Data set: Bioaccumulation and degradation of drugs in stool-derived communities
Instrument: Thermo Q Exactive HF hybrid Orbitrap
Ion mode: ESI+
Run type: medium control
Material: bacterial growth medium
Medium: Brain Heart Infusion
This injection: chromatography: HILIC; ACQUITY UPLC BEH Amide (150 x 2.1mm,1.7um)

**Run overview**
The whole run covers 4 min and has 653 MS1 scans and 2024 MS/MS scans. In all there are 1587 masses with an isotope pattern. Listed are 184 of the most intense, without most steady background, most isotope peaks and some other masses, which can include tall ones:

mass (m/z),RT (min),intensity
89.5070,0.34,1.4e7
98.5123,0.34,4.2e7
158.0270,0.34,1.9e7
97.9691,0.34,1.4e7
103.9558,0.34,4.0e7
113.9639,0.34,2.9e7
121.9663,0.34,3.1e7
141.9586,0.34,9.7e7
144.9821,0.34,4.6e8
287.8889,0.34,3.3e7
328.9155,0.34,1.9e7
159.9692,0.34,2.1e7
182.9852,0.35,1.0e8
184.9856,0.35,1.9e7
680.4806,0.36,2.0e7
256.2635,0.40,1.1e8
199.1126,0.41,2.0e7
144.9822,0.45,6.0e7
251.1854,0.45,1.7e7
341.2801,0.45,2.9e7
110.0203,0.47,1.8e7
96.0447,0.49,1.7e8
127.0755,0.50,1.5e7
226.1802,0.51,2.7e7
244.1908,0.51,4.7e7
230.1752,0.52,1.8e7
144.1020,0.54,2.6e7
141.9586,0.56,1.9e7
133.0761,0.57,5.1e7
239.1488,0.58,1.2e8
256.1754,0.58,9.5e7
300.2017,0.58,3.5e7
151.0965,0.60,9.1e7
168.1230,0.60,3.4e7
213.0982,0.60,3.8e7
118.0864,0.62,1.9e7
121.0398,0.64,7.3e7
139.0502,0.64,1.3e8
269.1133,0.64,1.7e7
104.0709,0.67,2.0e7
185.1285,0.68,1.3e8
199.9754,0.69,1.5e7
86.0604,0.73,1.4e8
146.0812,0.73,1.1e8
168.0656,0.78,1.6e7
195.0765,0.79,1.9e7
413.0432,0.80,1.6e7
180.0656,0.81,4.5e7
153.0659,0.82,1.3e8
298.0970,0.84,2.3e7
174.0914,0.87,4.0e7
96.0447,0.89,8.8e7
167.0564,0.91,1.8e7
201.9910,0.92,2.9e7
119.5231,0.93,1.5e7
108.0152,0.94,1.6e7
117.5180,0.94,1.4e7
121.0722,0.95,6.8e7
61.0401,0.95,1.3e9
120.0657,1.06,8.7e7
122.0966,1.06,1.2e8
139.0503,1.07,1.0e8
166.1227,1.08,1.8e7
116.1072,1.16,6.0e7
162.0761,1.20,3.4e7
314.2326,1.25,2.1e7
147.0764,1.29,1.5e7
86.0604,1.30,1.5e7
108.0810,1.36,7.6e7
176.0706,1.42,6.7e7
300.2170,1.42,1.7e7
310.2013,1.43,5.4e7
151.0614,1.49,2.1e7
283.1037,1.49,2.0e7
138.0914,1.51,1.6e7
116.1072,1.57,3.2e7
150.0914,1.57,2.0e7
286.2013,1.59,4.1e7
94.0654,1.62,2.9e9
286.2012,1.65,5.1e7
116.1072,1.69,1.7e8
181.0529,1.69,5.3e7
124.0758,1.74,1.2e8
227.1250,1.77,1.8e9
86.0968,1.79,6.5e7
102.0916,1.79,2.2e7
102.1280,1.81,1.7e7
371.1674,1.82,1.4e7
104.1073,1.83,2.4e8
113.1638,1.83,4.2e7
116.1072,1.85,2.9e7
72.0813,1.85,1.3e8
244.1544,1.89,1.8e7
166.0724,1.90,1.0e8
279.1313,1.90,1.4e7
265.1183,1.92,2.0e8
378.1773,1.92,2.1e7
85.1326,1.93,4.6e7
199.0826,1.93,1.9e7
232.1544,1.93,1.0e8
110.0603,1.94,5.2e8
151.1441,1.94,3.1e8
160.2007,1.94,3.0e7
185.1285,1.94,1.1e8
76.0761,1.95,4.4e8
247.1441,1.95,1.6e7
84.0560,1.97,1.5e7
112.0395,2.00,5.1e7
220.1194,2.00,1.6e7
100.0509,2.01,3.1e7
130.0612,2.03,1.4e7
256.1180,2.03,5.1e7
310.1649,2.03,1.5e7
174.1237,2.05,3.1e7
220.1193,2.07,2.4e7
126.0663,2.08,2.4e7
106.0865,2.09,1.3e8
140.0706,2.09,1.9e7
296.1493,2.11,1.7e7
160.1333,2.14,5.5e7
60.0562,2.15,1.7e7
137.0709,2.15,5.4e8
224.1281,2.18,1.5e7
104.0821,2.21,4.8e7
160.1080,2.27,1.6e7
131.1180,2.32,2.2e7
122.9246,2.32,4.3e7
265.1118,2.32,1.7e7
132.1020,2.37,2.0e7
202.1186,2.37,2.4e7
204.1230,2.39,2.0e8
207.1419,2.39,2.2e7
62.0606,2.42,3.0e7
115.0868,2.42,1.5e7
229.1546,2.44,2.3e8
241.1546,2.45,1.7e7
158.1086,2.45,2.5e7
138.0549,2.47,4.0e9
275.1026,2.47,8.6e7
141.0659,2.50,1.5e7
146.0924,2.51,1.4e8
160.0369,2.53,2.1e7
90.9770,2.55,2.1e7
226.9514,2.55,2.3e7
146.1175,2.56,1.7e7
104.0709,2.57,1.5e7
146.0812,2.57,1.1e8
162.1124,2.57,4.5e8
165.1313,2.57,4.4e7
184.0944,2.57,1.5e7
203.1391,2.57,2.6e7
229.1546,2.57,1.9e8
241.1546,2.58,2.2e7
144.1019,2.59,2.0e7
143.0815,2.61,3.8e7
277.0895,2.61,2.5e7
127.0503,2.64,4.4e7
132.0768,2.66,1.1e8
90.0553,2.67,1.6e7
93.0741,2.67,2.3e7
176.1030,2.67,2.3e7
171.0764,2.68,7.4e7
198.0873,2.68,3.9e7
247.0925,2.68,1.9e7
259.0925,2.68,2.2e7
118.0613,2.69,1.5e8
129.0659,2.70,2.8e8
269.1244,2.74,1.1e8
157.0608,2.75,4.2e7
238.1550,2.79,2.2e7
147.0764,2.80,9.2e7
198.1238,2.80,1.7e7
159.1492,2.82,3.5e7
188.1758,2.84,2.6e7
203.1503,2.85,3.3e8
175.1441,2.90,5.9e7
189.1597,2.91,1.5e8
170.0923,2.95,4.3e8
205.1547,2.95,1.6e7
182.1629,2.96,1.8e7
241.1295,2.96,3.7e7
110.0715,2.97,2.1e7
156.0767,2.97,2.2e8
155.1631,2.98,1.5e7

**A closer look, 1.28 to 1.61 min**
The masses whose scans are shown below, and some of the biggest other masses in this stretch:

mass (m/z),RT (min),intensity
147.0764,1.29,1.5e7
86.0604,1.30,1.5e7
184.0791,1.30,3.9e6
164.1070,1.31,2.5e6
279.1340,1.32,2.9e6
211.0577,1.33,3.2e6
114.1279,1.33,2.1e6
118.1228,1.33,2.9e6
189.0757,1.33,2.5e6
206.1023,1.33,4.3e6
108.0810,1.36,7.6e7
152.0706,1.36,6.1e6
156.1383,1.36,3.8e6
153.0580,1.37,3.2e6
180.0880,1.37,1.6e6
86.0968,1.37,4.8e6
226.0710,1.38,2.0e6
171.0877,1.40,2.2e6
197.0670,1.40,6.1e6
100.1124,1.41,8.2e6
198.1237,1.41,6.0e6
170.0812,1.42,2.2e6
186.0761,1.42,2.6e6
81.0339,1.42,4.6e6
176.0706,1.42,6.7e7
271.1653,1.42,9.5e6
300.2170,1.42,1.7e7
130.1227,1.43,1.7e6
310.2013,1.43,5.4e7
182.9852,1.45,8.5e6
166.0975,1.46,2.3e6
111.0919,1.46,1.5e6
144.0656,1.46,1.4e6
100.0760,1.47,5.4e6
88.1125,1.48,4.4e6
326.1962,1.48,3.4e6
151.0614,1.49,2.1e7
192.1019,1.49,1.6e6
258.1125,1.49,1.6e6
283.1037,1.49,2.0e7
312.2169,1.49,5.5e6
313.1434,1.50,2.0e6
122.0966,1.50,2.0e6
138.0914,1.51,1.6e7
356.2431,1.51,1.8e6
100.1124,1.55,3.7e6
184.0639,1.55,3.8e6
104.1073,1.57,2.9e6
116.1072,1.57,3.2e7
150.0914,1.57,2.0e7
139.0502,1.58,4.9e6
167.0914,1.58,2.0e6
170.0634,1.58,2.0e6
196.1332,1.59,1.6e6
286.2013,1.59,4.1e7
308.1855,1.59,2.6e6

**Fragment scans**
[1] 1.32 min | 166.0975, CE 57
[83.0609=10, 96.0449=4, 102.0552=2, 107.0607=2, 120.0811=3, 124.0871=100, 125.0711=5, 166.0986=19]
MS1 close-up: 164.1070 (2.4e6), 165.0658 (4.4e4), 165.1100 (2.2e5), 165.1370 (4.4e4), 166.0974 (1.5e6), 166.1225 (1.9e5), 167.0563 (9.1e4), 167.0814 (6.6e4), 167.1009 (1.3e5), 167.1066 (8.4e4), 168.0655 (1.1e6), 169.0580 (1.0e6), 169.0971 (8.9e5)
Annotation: C8H12N3O+; most likely C8H11N3O as [M+H]+. No structure assigned.
Peaks:
- 83.0609 C4H7N2+ (loss of C4H5NO)
- 96.0449 C5H6NO+ (loss of C3H6N2)
- 124.0871 C6H10N3+ (loss of C2H2O)
- 125.0711 C6H9N2O+ (loss of C2H3N)
- 166.0986 C8H12N3O+ (precursor)

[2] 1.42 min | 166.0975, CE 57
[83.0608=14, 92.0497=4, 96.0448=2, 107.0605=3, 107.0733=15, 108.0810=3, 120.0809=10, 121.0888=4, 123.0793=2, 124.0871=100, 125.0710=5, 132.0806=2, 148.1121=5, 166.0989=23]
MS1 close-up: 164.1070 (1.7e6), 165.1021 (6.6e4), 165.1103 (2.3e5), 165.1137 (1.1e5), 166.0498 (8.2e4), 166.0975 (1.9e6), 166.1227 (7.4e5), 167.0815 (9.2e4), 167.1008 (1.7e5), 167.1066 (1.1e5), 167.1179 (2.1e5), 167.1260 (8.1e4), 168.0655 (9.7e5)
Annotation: C8H12N3O+; most likely C8H11N3O as [M+H]+. No structure assigned.
Peaks:
- 83.0608 C4H7N2+ (loss of C4H5NO)
- 107.0733 C7H9N+•
- 124.0871 C6H10N3+ (loss of C2H2O)
- 125.0710 C6H9N2O+ (loss of C2H3N)
- 166.0989 C8H12N3O+ (precursor)

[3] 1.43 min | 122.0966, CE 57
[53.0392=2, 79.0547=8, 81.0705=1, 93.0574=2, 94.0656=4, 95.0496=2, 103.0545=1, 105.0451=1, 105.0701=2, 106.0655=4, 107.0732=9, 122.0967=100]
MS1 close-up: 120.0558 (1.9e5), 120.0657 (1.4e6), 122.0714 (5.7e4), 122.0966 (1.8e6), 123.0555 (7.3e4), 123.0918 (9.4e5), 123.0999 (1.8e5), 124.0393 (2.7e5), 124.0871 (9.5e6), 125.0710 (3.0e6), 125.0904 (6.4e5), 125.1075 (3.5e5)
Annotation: C8H12N+; most likely C8H11N as [M+H]+. No structure assigned. Likely class: Pyridines and derivatives.
Candidates for C8H11N [M+H]+, with the chance of each:
- 0.51 2,4,6-Trimethylpyridine, Cc1cc(C)nc(C)c1
- 0.06 2,3,6-trimethylpyridine, Cc1ccc(C)c(C)n1
- 0.43 other
Peaks:
- 53.0392 C4H5+ (loss of C4H7N)
- 79.0547 C6H7+ (loss of C2H5N)
- 81.0705 C6H9+ (loss of C2H3N)
- 93.0574 C6H7N+•
- 94.0656 C6H8N+ (loss of C2H4)
- 105.0701 C8H9+ (loss of NH3)
- 106.0655 C7H8N+ (loss of CH4)
- 107.0732 C7H9N+•
- 122.0967 C8H12N+ (precursor)

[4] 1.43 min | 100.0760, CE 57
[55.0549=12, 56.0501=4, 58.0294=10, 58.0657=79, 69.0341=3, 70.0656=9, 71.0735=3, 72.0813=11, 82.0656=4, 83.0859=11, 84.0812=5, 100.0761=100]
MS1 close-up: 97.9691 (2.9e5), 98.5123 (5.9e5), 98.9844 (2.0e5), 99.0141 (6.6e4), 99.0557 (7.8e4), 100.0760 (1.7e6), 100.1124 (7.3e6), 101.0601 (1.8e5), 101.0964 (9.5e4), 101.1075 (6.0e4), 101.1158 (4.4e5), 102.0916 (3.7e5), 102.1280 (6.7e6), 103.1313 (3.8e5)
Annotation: Composition C5H10NO+; not identified further.
Peaks:
- 55.0549 C4H7+ (loss of CH3NO)
- 56.0501 C3H6N+ (loss of C2H4O)
- 58.0294 C2H4NO+ (loss of C3H6)
- 58.0657 C3H8N+ (loss of C2H2O)
- 70.0656 C4H8N+ (loss of CH2O)
- 72.0813 C4H10N+ (loss of CO)
- 82.0656 C5H8N+ (loss of H2O)
- 100.0761 C5H10NO+ (precursor)

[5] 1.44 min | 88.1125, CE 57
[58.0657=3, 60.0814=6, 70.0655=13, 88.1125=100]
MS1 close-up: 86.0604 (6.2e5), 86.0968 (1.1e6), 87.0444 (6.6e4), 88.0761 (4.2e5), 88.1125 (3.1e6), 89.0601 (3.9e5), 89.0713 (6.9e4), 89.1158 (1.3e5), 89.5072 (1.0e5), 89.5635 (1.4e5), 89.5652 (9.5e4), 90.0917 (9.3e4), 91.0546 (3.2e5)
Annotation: C5H14N+; most likely C5H13N as [M+H]+. No structure assigned.

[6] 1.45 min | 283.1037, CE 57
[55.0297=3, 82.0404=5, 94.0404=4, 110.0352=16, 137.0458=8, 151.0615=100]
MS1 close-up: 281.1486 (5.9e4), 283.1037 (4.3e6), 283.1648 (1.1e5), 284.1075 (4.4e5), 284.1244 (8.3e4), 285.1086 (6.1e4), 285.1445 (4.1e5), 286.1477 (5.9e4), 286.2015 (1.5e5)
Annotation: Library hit: 1-Methylinosine; C11H14N4O5; [M+H]+; C1(CO)OC(n2cnc3c(=O)n(C)cnc32)C(O)C1O. Regioisomers cannot be ruled out by MS2.
Peaks:
- 55.0297 C2H3N2+
- 82.0404 C3H4N3+
- 94.0404 C4H4N3+
- 110.0352 C4H4N3O+
- 151.0615 C6H7N4O+ (*n1cnc2c(=O)n(C)cnc21)

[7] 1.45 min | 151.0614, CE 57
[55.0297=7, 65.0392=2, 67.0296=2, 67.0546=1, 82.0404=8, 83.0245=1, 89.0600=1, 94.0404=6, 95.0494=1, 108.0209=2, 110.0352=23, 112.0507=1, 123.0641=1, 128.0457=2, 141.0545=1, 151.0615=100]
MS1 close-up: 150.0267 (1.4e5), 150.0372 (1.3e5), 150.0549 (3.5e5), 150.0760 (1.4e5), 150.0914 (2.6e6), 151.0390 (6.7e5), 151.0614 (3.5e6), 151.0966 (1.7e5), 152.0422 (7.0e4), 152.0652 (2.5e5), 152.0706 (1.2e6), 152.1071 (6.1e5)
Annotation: Appears at about the same time as scan 6, whose fragments include this mass, so it may be a piece broken off in the ion source. Going by this scan only: Composition C6H7N4O+; not identified further. Likely class: Imidazopyrimidines.
Peaks:
- 55.0297 C2H3N2+ (loss of C4H4N2O)
- 67.0296 C3H3N2+ (loss of C3H4N2O)
- 82.0404 C3H4N3+ (loss of C3H3NO)
- 94.0404 C4H4N3+ (loss of C2H3NO)
- 110.0352 C4H4N3O+ (loss of C2H3N)
- 151.0615 C6H7N4O+ (precursor)

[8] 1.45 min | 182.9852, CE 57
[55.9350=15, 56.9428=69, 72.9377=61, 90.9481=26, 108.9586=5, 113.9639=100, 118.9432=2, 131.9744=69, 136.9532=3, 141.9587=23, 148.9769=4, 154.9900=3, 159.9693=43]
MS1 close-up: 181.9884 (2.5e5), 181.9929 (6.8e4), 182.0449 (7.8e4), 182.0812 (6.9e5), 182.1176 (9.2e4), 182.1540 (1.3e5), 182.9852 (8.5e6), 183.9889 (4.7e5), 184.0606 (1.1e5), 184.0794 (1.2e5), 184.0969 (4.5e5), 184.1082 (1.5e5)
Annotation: Reads as inorganic or metal-containing ion.

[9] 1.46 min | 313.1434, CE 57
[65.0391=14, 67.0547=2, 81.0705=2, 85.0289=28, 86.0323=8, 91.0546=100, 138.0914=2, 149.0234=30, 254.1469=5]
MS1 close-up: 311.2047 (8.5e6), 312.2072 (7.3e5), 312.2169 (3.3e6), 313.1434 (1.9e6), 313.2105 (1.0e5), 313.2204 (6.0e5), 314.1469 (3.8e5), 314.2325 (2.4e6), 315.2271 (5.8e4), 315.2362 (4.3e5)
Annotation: Composition C19H21O4+; not identified further. Likely class: Benzene and substituted derivatives.
Peaks:
- 65.0391 C5H5+
- 85.0289 C4H5O2+
- 91.0546 C7H7+
- 149.0234 C8H5O3+

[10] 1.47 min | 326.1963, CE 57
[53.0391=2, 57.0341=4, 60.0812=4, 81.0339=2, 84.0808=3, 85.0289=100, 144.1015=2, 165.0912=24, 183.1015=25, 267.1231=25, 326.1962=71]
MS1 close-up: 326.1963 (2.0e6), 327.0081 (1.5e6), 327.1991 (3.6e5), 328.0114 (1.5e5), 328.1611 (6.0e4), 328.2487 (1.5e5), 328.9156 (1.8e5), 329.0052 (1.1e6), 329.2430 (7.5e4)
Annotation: Fragments are those of a acylcarnitine. Mass fits CAR 10:3;O, C17H27NO5, as [M+H]+.
Peaks:
- 60.0812 C3H10N+
- 85.0289 C4H5O2+
- 165.0912 C10H13O2+
- 183.1015 C10H15O3+
- 267.1231 C14H19O5+ (loss of C3H9N)
- 326.1962 C17H28NO5+ (precursor)

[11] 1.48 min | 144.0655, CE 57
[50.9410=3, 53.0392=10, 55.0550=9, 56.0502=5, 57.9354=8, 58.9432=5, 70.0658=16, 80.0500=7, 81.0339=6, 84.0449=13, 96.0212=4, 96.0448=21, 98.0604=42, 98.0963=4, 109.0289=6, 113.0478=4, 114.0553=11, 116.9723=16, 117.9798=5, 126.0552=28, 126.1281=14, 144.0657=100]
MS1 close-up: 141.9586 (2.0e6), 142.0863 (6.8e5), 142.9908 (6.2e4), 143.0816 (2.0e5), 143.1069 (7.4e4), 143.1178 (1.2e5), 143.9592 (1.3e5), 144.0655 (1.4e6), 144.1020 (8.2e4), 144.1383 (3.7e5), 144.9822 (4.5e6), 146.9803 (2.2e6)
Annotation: Composition C6H10NO3+; not identified further. May be an in-source fragment.
Peaks:
- 53.0392 C4H5+ (loss of C2H5NO3)
- 55.0550 C4H7+ (loss of C2H3NO3)
- 56.0502 C3H6N+ (loss of C3H4O3)
- 70.0658 C4H8N+ (loss of C2H2O3)
- 80.0500 C5H6N+ (loss of CH2O2 + H2O)
- 81.0339 C5H5O+ (loss of CH5NO2)
- 84.0449 C4H6NO+ (loss of C2H4O2)
- 96.0448 C5H6NO+ (loss of CH4O2)
- 98.0604 C5H8NO+ (loss of CH2O2)
- 109.0289 C6H5O2+ (loss of H2O + NH3)
- 114.0553 C5H8NO2+ (loss of CH2O)
- 126.0552 C6H8NO2+ (loss of H2O)
- 144.0657 C6H10NO3+ (precursor)

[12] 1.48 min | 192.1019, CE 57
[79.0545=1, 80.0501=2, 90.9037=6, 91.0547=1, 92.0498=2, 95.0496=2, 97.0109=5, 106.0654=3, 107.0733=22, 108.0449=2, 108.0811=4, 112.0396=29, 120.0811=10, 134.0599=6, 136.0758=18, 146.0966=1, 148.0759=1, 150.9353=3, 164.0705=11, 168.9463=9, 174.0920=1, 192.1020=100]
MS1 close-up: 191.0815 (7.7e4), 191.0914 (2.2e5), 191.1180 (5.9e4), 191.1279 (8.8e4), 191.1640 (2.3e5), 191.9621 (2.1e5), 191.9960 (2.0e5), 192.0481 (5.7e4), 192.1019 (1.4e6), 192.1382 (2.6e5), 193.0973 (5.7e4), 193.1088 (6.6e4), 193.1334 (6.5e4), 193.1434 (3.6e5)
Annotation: Best ion formula, uncertain: C11H14NO2+.
Peaks:
- 79.0545 C6H7+
- 80.0501 C5H6N+
- 91.0547 C7H7+
- 92.0498 C6H6N+
- 95.0496 C6H7O+ (loss of C5H7NO)
- 106.0654 C7H8N+ (loss of C4H6O2)
- 107.0733 C7H9N+•
- 108.0449 C6H6NO+ (loss of C5H8O)
- 108.0811 C7H10N+ (loss of C4H4O2)
- 112.0396 C5H6NO2+ (loss of C6H8)
- 120.0811 C8H10N+ (loss of C3H4O2)
- 134.0599 C8H8NO+ (loss of C3H6O)
- 136.0758 C8H10NO+ (loss of C3H4O)
- 146.0966 C10H12N+ (loss of CH2O2)
- 148.0759 C9H10NO+ (loss of C2H4O)
- 164.0705 C9H10NO2+ (loss of C2H4)
- 174.0920 C11H12NO+ (loss of H2O)
- 192.1020 C11H14NO2+ (precursor)

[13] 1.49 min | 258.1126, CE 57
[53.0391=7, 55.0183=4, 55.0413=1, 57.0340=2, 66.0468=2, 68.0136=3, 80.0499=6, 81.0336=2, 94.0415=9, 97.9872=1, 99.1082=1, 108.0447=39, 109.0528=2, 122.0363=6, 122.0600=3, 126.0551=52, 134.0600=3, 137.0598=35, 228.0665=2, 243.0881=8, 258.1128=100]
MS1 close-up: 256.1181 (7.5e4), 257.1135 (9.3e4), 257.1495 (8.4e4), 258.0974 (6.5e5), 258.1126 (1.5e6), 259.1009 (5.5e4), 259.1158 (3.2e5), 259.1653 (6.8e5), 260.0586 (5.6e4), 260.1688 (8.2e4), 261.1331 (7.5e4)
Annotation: C15H16NO3+; most likely C15H15NO3 as [M+H]+. No structure assigned.
Peaks:
- 53.0391 C4H5+
- 55.0183 C3H3O+
- 68.0136 C3H2NO+
- 80.0499 C5H6N+
- 94.0415 C6H6O+•
- 108.0447 C6H6NO+
- 122.0363 C7H6O2+•
- 122.0600 C7H8NO+
- 126.0551 C6H8NO2+
- 134.0600 C8H8NO+
- 137.0598 C8H9O2+
- 258.1128 C15H16NO3+ (precursor)

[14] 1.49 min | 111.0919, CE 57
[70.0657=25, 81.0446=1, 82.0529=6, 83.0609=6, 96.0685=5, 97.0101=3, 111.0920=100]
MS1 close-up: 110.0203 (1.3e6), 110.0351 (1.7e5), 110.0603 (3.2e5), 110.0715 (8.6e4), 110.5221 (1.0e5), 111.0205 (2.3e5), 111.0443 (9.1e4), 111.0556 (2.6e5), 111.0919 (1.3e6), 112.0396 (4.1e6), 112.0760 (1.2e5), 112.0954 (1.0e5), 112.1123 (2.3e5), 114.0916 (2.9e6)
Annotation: Composition C6H11N2+; not identified further.
Peaks:
- 70.0657 C4H8N+ (loss of C2H3N)
- 81.0446 C4H5N2+ (loss of C2H6)
- 83.0609 C4H7N2+ (loss of C2H4)
- 111.0920 C6H11N2+ (precursor)

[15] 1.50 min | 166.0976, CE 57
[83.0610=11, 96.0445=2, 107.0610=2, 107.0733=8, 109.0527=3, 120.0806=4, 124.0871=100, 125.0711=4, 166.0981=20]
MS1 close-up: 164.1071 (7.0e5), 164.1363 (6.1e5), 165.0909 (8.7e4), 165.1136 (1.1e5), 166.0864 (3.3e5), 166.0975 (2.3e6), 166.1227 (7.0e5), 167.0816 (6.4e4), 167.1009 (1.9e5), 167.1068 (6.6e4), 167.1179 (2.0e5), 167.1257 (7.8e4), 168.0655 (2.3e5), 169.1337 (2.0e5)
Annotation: C8H12N3O+; most likely C8H11N3O as [M+H]+. No structure assigned.
Peaks:
- 83.0610 C4H7N2+ (loss of C4H5NO)
- 124.0871 C6H10N3+ (loss of C2H2O)
- 125.0711 C6H9N2O+ (loss of C2H3N)
- 166.0981 C8H12N3O+ (precursor)

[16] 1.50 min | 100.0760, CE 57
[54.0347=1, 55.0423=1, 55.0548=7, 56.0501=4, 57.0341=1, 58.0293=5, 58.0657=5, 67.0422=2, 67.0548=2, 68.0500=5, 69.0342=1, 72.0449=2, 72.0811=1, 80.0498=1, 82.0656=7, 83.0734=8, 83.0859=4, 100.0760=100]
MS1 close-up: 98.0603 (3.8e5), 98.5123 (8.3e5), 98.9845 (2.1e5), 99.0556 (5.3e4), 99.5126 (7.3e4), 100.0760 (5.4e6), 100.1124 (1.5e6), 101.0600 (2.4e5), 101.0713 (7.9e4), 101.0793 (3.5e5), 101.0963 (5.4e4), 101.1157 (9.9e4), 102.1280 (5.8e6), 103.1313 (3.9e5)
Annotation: C5H10NO+; most likely C5H9NO as [M+H]+. No structure assigned.
Peaks:
- 54.0347 C3H4N+ (loss of C2H6O)
- 55.0548 C4H7+ (loss of CH3NO)
- 56.0501 C3H6N+ (loss of C2H4O)
- 57.0341 C3H5O+ (loss of C2H5N)
- 58.0293 C2H4NO+ (loss of C3H6)
- 58.0657 C3H8N+ (loss of C2H2O)
- 68.0500 C4H6N+ (loss of CH4O)
- 69.0342 C4H5O+ (loss of CH5N)
- 72.0449 C3H6NO+ (loss of C2H4)
- 72.0811 C4H10N+ (loss of CO)
- 82.0656 C5H8N+ (loss of H2O)
- 100.0760 C5H10NO+ (precursor)

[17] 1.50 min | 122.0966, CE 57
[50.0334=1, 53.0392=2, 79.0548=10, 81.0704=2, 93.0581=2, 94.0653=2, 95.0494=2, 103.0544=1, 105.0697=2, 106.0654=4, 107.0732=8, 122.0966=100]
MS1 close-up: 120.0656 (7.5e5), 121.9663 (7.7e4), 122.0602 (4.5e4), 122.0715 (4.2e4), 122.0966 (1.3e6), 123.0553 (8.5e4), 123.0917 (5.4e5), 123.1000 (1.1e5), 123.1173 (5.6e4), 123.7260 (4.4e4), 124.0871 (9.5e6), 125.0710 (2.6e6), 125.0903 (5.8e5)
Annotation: C8H12N+; most likely C8H11N as [M+H]+. No structure assigned. Likely class: Benzene and substituted derivatives.
Candidates for C8H11N [M+H]+, with the chance of each:
- 0.29 2,5-Xylidine, Cc1ccc(C)c(N)c1
- 0.11 2,3-Xylidine, Cc1cccc(N)c1C
- 0.08 2,6-Xylidine, Cc1cccc(C)c1N
- 0.06 3,5-Xylidine, Cc1cc(C)cc(N)c1
- 0.05 2,4-Dimethylaniline, Cc1ccc(N)c(C)c1
- 0.41 other
Peaks:
- 53.0392 C4H5+ (loss of C4H7N)
- 79.0548 C6H7+ (loss of C2H5N)
- 81.0704 C6H9+ (loss of C2H3N)
- 93.0581 C6H7N+•
- 94.0653 C6H8N+ (loss of C2H4)
- 105.0697 C8H9+ (loss of NH3)
- 106.0654 C7H8N+ (loss of CH4)
- 107.0732 C7H9N+•
- 122.0966 C8H12N+ (precursor)

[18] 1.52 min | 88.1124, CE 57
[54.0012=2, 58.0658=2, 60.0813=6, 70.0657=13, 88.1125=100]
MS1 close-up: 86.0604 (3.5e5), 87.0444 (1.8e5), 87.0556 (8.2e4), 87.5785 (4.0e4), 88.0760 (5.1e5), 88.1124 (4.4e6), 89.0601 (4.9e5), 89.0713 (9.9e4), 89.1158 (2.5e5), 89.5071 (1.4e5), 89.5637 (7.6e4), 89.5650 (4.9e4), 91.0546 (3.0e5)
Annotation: C5H14N+; most likely C5H13N as [M+H]+. No structure assigned.

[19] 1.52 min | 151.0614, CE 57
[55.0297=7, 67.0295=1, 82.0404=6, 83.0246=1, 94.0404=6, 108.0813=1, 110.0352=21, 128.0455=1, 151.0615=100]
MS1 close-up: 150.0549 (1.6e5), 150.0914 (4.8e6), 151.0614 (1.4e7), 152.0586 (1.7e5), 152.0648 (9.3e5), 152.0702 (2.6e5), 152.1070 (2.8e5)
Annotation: Elutes with scan 6, whose fragments include this mass, so it may be a piece broken off in the ion source. Without that clue: Composition C6H7N4O+; not identified further.
Peaks:
- 55.0297 C2H3N2+ (loss of C4H4N2O)
- 67.0295 C3H3N2+ (loss of C3H4N2O)
- 82.0404 C3H4N3+ (loss of C3H3NO)
- 94.0404 C4H4N3+ (loss of C2H3NO)
- 110.0352 C4H4N3O+ (loss of C2H3N)
- 151.0615 C6H7N4O+ (precursor)

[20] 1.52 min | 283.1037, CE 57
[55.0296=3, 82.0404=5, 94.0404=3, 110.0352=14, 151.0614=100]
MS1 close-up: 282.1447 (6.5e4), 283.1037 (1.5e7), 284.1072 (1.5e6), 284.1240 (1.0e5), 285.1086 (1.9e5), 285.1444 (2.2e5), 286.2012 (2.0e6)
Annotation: Neutral formula C11H14N4O5 ([M+H]+); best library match 1-Methylinosine, SMILES Cn1cnc2c(ncn2C2OC(CO)C(O)C2O)c1=O. Stereochemistry is not determined.
Peaks:
- 55.0296 C2H3N2+
- 82.0404 C3H4N3+
- 94.0404 C4H4N3+
- 110.0352 C4H4N3O+
- 151.0614 C6H7N4O+ (*n1cnc2c(=O)n(C)cnc21)

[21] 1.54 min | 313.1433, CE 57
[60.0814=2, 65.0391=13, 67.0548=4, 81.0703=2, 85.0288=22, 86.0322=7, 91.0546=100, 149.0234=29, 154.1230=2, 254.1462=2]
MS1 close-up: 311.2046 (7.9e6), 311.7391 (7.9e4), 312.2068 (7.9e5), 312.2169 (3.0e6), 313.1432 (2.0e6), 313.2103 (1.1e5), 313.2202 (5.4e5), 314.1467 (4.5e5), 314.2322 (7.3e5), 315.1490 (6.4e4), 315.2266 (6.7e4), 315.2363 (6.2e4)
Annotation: Composition C19H21O4+; not identified further.
Peaks:
- 65.0391 C5H5+
- 85.0288 C4H5O2+
- 91.0546 C7H7+
- 149.0234 C8H5O3+

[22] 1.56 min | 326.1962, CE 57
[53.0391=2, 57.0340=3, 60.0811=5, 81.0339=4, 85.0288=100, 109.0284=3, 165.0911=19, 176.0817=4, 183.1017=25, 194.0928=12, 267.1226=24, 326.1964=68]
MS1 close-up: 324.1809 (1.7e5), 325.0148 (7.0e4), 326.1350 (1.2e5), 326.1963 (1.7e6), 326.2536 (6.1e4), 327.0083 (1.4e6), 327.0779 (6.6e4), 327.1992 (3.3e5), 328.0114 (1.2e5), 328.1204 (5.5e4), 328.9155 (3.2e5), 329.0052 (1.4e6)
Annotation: Level 3: CAR 10:3;O | C17H27NO5 | [M+H]+. The places of the oxygens and of any double bond are not determined.
Peaks:
- 60.0811 C3H10N+
- 81.0339 C5H5O+
- 85.0288 C4H5O2+
- 165.0911 C10H13O2+
- 183.1017 C10H15O3+
- 267.1226 C14H19O5+ (loss of C3H9N)
- 326.1964 C17H28NO5+ (precursor)

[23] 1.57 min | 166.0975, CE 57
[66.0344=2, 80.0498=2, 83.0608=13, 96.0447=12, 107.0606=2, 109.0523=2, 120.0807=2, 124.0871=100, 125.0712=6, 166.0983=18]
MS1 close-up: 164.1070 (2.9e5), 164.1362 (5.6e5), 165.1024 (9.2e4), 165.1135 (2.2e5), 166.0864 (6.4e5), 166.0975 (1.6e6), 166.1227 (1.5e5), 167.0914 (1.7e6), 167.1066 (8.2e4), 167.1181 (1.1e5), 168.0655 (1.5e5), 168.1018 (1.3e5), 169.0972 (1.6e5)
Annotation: C8H12N3O+; most likely C8H11N3O as [M+H]+. No structure assigned.
Peaks:
- 83.0608 C4H7N2+ (loss of C4H5NO)
- 96.0447 C5H6NO+ (loss of C3H6N2)
- 124.0871 C6H10N3+ (loss of C2H2O)
- 125.0712 C6H9N2O+ (loss of C2H3N)
- 166.0983 C8H12N3O+ (precursor)

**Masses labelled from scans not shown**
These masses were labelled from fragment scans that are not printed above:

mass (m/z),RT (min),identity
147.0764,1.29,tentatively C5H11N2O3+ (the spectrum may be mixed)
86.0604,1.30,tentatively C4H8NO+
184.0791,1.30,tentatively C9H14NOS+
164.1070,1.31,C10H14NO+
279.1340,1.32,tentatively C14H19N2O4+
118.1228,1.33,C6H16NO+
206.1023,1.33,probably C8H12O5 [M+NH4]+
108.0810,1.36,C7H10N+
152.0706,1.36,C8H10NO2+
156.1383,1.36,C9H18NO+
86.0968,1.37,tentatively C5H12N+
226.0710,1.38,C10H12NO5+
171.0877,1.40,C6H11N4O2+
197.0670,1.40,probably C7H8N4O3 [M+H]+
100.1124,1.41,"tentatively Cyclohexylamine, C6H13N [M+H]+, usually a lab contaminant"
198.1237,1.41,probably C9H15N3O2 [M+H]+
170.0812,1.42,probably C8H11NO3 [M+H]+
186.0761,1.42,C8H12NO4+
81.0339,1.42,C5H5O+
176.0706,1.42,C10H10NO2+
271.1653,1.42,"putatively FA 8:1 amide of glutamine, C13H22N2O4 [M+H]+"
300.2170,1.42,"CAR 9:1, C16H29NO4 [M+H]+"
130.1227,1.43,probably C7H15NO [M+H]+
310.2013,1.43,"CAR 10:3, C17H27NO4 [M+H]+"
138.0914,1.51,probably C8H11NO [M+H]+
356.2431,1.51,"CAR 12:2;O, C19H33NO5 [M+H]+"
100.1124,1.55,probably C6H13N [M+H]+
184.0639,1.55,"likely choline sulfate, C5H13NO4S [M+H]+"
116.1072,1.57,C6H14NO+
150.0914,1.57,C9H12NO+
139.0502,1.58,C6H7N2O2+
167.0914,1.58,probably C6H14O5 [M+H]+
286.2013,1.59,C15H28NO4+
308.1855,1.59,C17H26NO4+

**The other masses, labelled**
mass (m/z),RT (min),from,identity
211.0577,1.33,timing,probably [M+Na]+ of the molecule that gives 206.1023 (C8H12O5)
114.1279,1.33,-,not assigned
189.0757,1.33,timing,probably [M+H]+ of the molecule that gives 206.1023 (C8H12O5)
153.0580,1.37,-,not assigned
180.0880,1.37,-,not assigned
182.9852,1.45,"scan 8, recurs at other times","probably an inorganic or metal-containing ion (perhaps background, or a peak's tail)"
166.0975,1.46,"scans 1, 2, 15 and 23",probably C8H11N3O [M+H]+
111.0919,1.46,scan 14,C6H11N2+
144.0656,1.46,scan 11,C6H10NO3+
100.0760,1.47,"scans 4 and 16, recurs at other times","probably C5H9NO [M+H]+ (perhaps background, or a peak's tail)"
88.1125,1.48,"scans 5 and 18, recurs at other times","probably C5H13N [M+H]+ (perhaps background, or a peak's tail)"
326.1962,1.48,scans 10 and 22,"CAR 10:3;O, C17H27NO5 [M+H]+"
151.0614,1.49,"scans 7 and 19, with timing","C6H7N4O+, probably an in-source fragment of the molecule that gives 283.1037 (putatively 1-Methylinosine)"
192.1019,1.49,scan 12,tentatively C11H14NO2+
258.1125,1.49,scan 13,probably C15H15NO3 [M+H]+
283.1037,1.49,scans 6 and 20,"putatively 1-Methylinosine, C11H14N4O5 [M+H]+"
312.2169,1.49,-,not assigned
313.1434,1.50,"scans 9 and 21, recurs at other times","C19H21O4+ (perhaps background, or a peak's tail)"
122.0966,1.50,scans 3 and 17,probably C8H11N [M+H]+
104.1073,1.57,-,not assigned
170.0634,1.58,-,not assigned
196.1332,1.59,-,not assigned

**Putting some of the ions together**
- At 1.33 min, 3 masses probably come from one molecule, C8H12O5: 206.1023 [M+NH4]+, 189.0757 [M+H]+ and 211.0577 [M+Na]+.
- At 1.49 min, 2 masses probably come from one molecule, putatively 1-Methylinosine (C11H14N4O5): 283.1037 [M+H]+ and 151.0614 fragment.